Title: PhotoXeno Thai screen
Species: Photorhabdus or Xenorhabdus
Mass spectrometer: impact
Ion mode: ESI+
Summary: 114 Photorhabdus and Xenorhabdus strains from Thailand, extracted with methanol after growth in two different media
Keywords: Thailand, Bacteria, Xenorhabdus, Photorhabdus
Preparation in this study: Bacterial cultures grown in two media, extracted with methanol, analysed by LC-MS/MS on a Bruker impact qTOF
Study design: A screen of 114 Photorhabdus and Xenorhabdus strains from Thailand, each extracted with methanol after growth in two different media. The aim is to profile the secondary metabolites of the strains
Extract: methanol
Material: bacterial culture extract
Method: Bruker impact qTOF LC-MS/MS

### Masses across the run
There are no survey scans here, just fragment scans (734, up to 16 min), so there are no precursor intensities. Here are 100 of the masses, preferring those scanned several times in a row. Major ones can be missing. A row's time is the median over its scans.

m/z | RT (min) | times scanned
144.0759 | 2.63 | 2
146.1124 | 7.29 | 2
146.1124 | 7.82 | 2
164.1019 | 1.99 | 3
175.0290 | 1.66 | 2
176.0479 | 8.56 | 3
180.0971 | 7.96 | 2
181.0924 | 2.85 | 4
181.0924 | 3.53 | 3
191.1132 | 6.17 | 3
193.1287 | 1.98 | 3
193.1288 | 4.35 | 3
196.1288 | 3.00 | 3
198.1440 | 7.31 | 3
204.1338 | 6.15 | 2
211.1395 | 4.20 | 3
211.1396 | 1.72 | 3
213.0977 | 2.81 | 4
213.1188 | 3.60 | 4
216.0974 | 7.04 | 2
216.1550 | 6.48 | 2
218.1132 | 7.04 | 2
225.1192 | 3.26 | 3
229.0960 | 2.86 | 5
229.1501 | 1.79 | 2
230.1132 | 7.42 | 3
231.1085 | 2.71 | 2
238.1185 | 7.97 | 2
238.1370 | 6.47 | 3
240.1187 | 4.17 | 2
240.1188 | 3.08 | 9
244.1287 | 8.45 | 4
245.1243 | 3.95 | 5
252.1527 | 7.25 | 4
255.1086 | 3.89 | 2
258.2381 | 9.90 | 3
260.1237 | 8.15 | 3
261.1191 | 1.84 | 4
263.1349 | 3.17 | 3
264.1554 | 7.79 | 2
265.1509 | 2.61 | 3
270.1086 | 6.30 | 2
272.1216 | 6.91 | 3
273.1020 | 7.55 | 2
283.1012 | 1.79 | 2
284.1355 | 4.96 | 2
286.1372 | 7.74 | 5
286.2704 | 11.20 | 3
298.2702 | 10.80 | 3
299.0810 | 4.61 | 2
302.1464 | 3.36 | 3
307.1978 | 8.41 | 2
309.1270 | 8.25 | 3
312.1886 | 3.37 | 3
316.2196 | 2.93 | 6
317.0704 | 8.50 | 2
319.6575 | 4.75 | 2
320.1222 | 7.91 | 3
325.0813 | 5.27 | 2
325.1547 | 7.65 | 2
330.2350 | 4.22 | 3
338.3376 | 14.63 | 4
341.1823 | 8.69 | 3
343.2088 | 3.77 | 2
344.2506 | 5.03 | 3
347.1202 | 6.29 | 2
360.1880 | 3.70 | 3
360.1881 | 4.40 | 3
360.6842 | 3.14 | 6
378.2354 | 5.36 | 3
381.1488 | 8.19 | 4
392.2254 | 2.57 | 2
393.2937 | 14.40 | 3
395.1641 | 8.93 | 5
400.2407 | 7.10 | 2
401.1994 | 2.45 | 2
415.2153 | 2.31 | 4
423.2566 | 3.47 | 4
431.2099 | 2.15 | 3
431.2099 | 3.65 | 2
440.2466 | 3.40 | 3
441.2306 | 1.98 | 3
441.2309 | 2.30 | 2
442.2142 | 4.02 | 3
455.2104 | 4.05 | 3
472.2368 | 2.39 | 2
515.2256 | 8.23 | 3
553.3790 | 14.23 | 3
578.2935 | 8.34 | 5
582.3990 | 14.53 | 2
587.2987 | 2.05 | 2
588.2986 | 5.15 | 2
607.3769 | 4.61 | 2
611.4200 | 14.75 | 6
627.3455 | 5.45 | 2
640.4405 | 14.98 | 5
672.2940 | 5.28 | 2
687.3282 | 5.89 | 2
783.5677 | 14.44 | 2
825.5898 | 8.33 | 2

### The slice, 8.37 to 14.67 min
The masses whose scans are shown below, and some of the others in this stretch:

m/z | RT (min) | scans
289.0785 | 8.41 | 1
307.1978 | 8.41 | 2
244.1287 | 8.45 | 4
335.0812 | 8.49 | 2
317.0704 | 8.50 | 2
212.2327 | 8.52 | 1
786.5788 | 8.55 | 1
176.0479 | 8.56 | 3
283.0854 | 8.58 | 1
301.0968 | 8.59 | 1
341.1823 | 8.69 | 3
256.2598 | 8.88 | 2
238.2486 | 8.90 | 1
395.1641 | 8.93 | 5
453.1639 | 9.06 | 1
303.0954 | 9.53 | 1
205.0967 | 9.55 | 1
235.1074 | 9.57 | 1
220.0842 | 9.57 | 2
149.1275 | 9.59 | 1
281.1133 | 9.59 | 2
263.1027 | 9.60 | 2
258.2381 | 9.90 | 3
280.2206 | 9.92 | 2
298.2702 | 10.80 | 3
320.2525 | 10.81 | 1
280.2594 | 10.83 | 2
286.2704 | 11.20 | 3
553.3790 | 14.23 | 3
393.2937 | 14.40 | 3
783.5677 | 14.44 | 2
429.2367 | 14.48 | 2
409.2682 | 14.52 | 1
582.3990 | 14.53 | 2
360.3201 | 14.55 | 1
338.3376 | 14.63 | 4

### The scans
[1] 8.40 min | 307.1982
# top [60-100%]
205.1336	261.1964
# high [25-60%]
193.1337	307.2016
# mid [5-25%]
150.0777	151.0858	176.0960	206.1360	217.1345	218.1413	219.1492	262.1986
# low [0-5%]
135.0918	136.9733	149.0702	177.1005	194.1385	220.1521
Candidate ion formulas, none certain: C17H27N2O3+ 0.73. Top candidate: [M+H]+ of C17H26N2O3. Assuming C17H27N2O3+: assigned ions: 261.1964 C16H25N2O+, 219.1492 C13H19N2O+, 217.1345 C13H17N2O+, 205.1336 C12H17N2O+, 193.1337 C11H17N2O+, 177.1005 C10H13N2O+, 151.0858 C8H11N2O+, 135.0918 C8H11N2+. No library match.

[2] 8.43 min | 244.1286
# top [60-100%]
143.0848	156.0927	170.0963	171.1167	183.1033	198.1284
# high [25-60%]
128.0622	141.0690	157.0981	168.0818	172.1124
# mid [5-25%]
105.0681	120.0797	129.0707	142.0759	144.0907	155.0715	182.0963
Likely formula C15H17NO2 ([M+H]+, ion C15H18NO2+).
Annotated peaks: 105.0681 C8H9+; 129.0707 C10H9+; 141.0690 C11H9+; 143.0848 C11H11+; 168.0818 C12H10N+ (C3H8O2 lost); 170.0963 C12H12N+ (C3H6O2 lost); 171.1167 C13H15+ (C2H3NO2 lost); 172.1124 C12H14N+ (C3H4O2 lost); 182.0963 C13H12N+ (C2H6O2 lost); 198.1284 C14H16N+ (CH2O2 lost)

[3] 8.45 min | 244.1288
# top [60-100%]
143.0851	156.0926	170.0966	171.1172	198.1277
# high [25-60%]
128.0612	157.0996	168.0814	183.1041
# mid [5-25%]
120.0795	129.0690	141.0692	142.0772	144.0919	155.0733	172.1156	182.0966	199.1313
Likely formula C15H17NO2 ([M+H]+, ion C15H18NO2+).
Annotated peaks: 129.0690 C10H9+; 141.0692 C11H9+; 143.0851 C11H11+; 157.0996 C12H13+ (C3H5NO2 lost); 168.0814 C12H10N+ (C3H8O2 lost); 170.0966 C12H12N+ (C3H6O2 lost); 171.1172 C13H15+ (C2H3NO2 lost); 182.0966 C13H12N+ (C2H6O2 lost); 198.1277 C14H16N+ (CH2O2 lost)

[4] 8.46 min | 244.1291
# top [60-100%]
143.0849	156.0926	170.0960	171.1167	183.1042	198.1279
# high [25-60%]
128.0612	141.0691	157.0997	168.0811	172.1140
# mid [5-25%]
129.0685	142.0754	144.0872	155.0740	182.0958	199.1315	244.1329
Likely formula C15H17NO2 ([M+H]+, ion C15H18NO2+).
Annotated peaks: 129.0685 C10H9+; 141.0691 C11H9+; 143.0849 C11H11+; 157.0997 C12H13+ (C3H5NO2 lost); 168.0811 C12H10N+ (C3H8O2 lost); 170.0960 C12H12N+ (C3H6O2 lost); 171.1167 C13H15+ (C2H3NO2 lost); 182.0958 C13H12N+ (C2H6O2 lost); 198.1279 C14H16N+ (CH2O2 lost); 244.1329 C15H18NO2+ (precursor)

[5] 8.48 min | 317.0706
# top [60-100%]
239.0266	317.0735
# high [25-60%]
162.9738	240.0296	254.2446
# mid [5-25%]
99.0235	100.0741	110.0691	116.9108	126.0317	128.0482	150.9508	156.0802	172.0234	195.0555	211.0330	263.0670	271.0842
Ion formula probably C19H13N2OS+. This ion alone may not settle the call.

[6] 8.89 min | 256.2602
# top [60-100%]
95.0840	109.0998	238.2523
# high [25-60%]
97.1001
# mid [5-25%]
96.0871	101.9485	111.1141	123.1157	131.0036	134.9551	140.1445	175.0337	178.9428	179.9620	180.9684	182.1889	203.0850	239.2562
Ion formula probably C16H34NO+. This ion alone may not settle the call.
Annotated peaks: 95.0840 C7H11+; 97.1001 C7H13+; 109.0998 C8H13+; 123.1157 C9H15+; 182.1889 C12H24N+ (C4H10O lost); 238.2523 C16H32N+ (H2O lost)

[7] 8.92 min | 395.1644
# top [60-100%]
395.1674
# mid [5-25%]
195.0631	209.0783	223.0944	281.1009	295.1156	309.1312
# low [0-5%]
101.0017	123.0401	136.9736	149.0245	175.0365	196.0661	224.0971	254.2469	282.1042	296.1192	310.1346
Likely formula C18H28O8 ([M+Na]+, ion C18H28NaO8+).
Possible structures for C18H28O8 [M+Na]+ (probability): 0.15 CC1CCCC(=O)OC(C)CC(=O)OC(C)CC(=O)OC(C)CC(=O)O1 (in silico); 0.85 none of these
Annotated peaks: 123.0401 C5H8NaO2+; 395.1674 C18H28NaO8+ (precursor)

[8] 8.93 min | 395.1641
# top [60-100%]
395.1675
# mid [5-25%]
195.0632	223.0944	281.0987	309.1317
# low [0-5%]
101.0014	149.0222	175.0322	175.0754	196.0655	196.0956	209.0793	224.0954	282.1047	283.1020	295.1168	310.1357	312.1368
Likely formula C18H28O8 ([M+Na]+, ion C18H28NaO8+).
Possible structures for C18H28O8 [M+Na]+ (probability): 0.15 CC1CCCC(=O)OC(C)CC(=O)OC(C)CC(=O)OC(C)CC(=O)O1 (in silico); 0.85 none of these
Annotated peaks: 149.0222 C8H5O3+; 395.1675 C18H28NaO8+ (precursor)

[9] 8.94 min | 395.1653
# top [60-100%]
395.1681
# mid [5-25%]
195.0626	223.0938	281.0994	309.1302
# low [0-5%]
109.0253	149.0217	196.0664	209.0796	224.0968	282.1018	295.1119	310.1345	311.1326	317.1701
Likely formula C18H28O8 ([M+Na]+, ion C18H28NaO8+). Likely class: Carboxylic acids and derivatives.
Possible structures for C18H28O8 [M+Na]+ (probability): 0.15 CC1CCCC(=O)OC(C)CC(=O)OC(C)CC(=O)OC(C)CC(=O)O1 (in silico); 0.85 none of these
Annotated peaks: 317.1701 C17H26NaO4+ (CH2O4 lost); 395.1681 C18H28NaO8+ (precursor)

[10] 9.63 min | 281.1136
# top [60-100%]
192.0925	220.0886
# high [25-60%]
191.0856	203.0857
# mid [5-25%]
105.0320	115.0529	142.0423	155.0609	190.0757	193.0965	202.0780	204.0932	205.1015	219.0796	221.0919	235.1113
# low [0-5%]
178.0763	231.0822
Likely xenofuranone, COC1=C(c2ccccc2)C(Cc2ccccc2)OC1=O (C18H16O3, [M+H]+). This scan alone may not settle the call.
Possible structures for C18H16O3 [M+H]+ (probability): 0.73 xenofuranone, COC1=C(c2ccccc2)C(Cc2ccccc2)OC1=O; 0.03 2-methoxy-5,5-diphenylpenta-2,4-dienoic acid, COC(=CC=C(c1ccccc1)c1ccccc1)C(=O)O; 0.24 none of these
Annotated peaks: 105.0320 C7H5O+; 115.0529 C9H7+; 191.0856 C15H11+ (C3H6O3 lost); 203.0857 C16H11+ (C2H6O3 lost); 205.1015 C16H13+ (C2H4O3 lost); 219.0796 C16H11O+ (C2H6O2 lost); 235.1113 C17H15O+ (CH2O2 lost)

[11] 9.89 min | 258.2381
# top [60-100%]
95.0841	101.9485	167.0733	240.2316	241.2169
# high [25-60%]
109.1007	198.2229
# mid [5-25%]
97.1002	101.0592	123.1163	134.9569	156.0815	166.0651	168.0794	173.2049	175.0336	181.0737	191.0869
Ion formula probably C15H32NO2+. This scan alone may not settle the call. Some main peaks are unassigned, so the spectrum may be mixed.

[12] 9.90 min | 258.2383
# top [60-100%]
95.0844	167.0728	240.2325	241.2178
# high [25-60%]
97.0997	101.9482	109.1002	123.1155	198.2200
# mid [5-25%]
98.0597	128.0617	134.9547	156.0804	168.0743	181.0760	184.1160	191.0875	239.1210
Ion formula probably C15H32NO2+. This scan alone may not settle the call.

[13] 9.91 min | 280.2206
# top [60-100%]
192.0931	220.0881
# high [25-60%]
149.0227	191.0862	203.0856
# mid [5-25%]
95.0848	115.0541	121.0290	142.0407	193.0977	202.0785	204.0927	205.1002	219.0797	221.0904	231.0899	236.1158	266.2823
Ion formula probably C15H31NNaO2+. This ion alone may not settle the call. Some main peaks are unassigned, so the spectrum may be mixed.

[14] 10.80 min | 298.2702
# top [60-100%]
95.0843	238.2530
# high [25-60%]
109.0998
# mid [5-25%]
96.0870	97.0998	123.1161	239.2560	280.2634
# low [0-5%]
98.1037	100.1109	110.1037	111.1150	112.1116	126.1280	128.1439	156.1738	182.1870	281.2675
Likely formula C18H35NO2 ([M+H]+, ion C18H36NO2+).
Possible structures for C18H35NO2 [M+H]+ (probability): 0.12 CC(=O)NCCCCCCCC=CCCCCCCCO (in silico); 0.03 C=CCCCCCCCCCCCC(O)C(C)NC(C)=O (in silico); 0.85 none of these
Annotated peaks: 95.0843 C7H11+; 97.0998 C7H13+; 109.0998 C8H13+; 111.1150 C8H15+; 123.1161 C9H15+; 238.2530 C16H32N+ (C2H4O2 lost); 280.2634 C18H34NO+ (H2O lost)

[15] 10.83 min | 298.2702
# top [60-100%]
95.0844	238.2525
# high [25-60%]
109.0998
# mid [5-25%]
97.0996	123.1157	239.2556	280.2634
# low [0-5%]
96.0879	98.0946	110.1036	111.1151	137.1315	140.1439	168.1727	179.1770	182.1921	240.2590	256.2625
Likely formula C18H35NO2 ([M+H]+, ion C18H36NO2+).
Possible structures for C18H35NO2 [M+H]+ (probability): 0.12 CC(=O)NCCCCCCCC=CCCCCCCCO (in silico); 0.03 C=CCCCCCCCCCCCC(O)C(C)NC(C)=O (in silico); 0.85 none of these
Annotated peaks: 95.0844 C7H11+; 97.0996 C7H13+; 109.0998 C8H13+; 123.1157 C9H15+; 168.1727 C11H22N+; 238.2525 C16H32N+ (C2H4O2 lost); 280.2634 C18H34NO+ (H2O lost)

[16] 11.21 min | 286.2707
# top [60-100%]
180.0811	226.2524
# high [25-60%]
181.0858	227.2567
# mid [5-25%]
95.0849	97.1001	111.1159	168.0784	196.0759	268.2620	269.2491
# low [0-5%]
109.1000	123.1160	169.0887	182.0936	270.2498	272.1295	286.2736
Ion formula probably C17H36NO2+. This ion alone may not settle the call. Some main peaks are unassigned, so the spectrum may be mixed.

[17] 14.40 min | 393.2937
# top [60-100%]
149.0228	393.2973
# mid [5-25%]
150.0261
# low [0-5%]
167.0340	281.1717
Likely formula C22H42O4 ([M+Na]+, ion C22H42NaO4+).

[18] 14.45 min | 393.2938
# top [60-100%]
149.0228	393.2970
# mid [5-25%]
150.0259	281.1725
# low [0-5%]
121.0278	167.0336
Likely formula C22H42O4 ([M+Na]+, ion C22H42NaO4+).

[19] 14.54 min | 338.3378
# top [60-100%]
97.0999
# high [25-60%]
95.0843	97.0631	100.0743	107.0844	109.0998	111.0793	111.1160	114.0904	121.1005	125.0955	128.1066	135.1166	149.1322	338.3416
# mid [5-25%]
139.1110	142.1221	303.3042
Tentatively the lipid FA 22:1 amide (C22H43NO, [M+H]+).
Annotated peaks: 95.0843 C7H11+; 97.0631 C6H9O+; 97.0999 C7H13+; 100.0743 C5H10NO+; 107.0844 C8H11+; 109.0998 C8H13+; 111.0793 C7H11O+; 111.1160 C8H15+; 114.0904 C6H12NO+; 121.1005 C9H13+; 125.0955 C8H13O+; 128.1066 C7H14NO+; 135.1166 C10H15+; 139.1110 C9H15O+; 142.1221 C8H16NO+; 149.1322 C11H17+; 303.3042 C22H39+ (H2O + NH3 lost); 338.3416 C22H44NO+ (precursor)

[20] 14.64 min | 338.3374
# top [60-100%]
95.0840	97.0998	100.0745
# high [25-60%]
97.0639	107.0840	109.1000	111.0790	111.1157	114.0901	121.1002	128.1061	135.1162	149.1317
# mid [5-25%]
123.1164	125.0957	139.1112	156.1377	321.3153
Tentatively the lipid FA 22:1 amide (C22H43NO, [M+H]+).
Annotated peaks: 95.0840 C7H11+; 97.0639 C6H9O+; 97.0998 C7H13+; 100.0745 C5H10NO+; 107.0840 C8H11+; 109.1000 C8H13+; 111.0790 C7H11O+; 111.1157 C8H15+; 114.0901 C6H12NO+; 121.1002 C9H13+; 123.1164 C9H15+; 125.0957 C8H13O+; 128.1061 C7H14NO+; 135.1162 C10H15+; 139.1112 C9H15O+; 149.1317 C11H17+; 156.1377 C9H18NO+; 321.3153 C22H41O+ (NH3 lost)

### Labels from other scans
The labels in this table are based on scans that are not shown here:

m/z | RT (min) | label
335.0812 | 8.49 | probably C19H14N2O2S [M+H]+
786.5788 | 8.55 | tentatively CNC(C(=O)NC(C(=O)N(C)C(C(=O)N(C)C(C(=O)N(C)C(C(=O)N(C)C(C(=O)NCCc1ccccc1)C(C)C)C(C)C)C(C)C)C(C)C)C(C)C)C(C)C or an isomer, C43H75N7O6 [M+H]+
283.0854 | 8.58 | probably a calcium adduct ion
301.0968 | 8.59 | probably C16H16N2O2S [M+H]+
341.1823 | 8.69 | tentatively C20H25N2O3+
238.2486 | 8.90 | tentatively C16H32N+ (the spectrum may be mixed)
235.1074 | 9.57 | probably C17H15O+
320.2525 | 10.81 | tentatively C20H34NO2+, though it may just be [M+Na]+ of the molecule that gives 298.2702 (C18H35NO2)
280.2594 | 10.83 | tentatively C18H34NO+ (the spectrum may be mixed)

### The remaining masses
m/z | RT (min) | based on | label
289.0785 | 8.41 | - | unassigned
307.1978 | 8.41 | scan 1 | unassigned
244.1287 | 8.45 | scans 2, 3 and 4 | probably C15H17NO2 [M+H]+
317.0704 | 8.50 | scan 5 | tentatively C19H13N2OS+
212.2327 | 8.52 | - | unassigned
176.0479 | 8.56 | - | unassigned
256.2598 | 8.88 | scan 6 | tentatively C16H34NO+
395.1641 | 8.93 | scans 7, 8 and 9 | probably C18H28O8 [M+Na]+
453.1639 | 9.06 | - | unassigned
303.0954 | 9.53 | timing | probably [M+Na]+ of the molecule that gives 281.1133 (likely xenofuranone)
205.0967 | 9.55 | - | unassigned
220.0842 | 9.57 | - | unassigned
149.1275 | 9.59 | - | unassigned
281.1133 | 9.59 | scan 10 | likely xenofuranone, C18H16O3 [M+H]+
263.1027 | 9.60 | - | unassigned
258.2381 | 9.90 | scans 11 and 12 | tentatively C15H32NO2+ (the spectrum may be mixed)
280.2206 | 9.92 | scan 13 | tentatively C15H31NNaO2+ (the spectrum may be mixed)
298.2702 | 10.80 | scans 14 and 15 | probably C18H35NO2 [M+H]+
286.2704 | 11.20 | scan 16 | tentatively C17H36NO2+ (the spectrum may be mixed)
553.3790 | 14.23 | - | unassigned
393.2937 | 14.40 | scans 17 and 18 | probably C22H42O4 [M+Na]+
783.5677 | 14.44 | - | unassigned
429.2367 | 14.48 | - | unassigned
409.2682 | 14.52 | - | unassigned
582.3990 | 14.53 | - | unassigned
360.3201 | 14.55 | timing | probably [M+Na]+ of the molecule that gives 338.3376 (tentatively FA 22:1 amide), usually a lab contaminant
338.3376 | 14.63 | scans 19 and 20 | tentatively FA 22:1 amide, C22H43NO [M+H]+, usually a lab contaminant

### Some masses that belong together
- At 9.59 min, 2 masses probably come from one molecule, likely xenofuranone (C18H16O3): 281.1133 [M+H]+ and 303.0954 [M+Na]+.
- At 14.63 min, 2 masses probably come from one molecule, tentatively FA 22:1 amide (C22H43NO), usually a lab contaminant: 338.3376 [M+H]+ and 360.3201 [M+Na]+.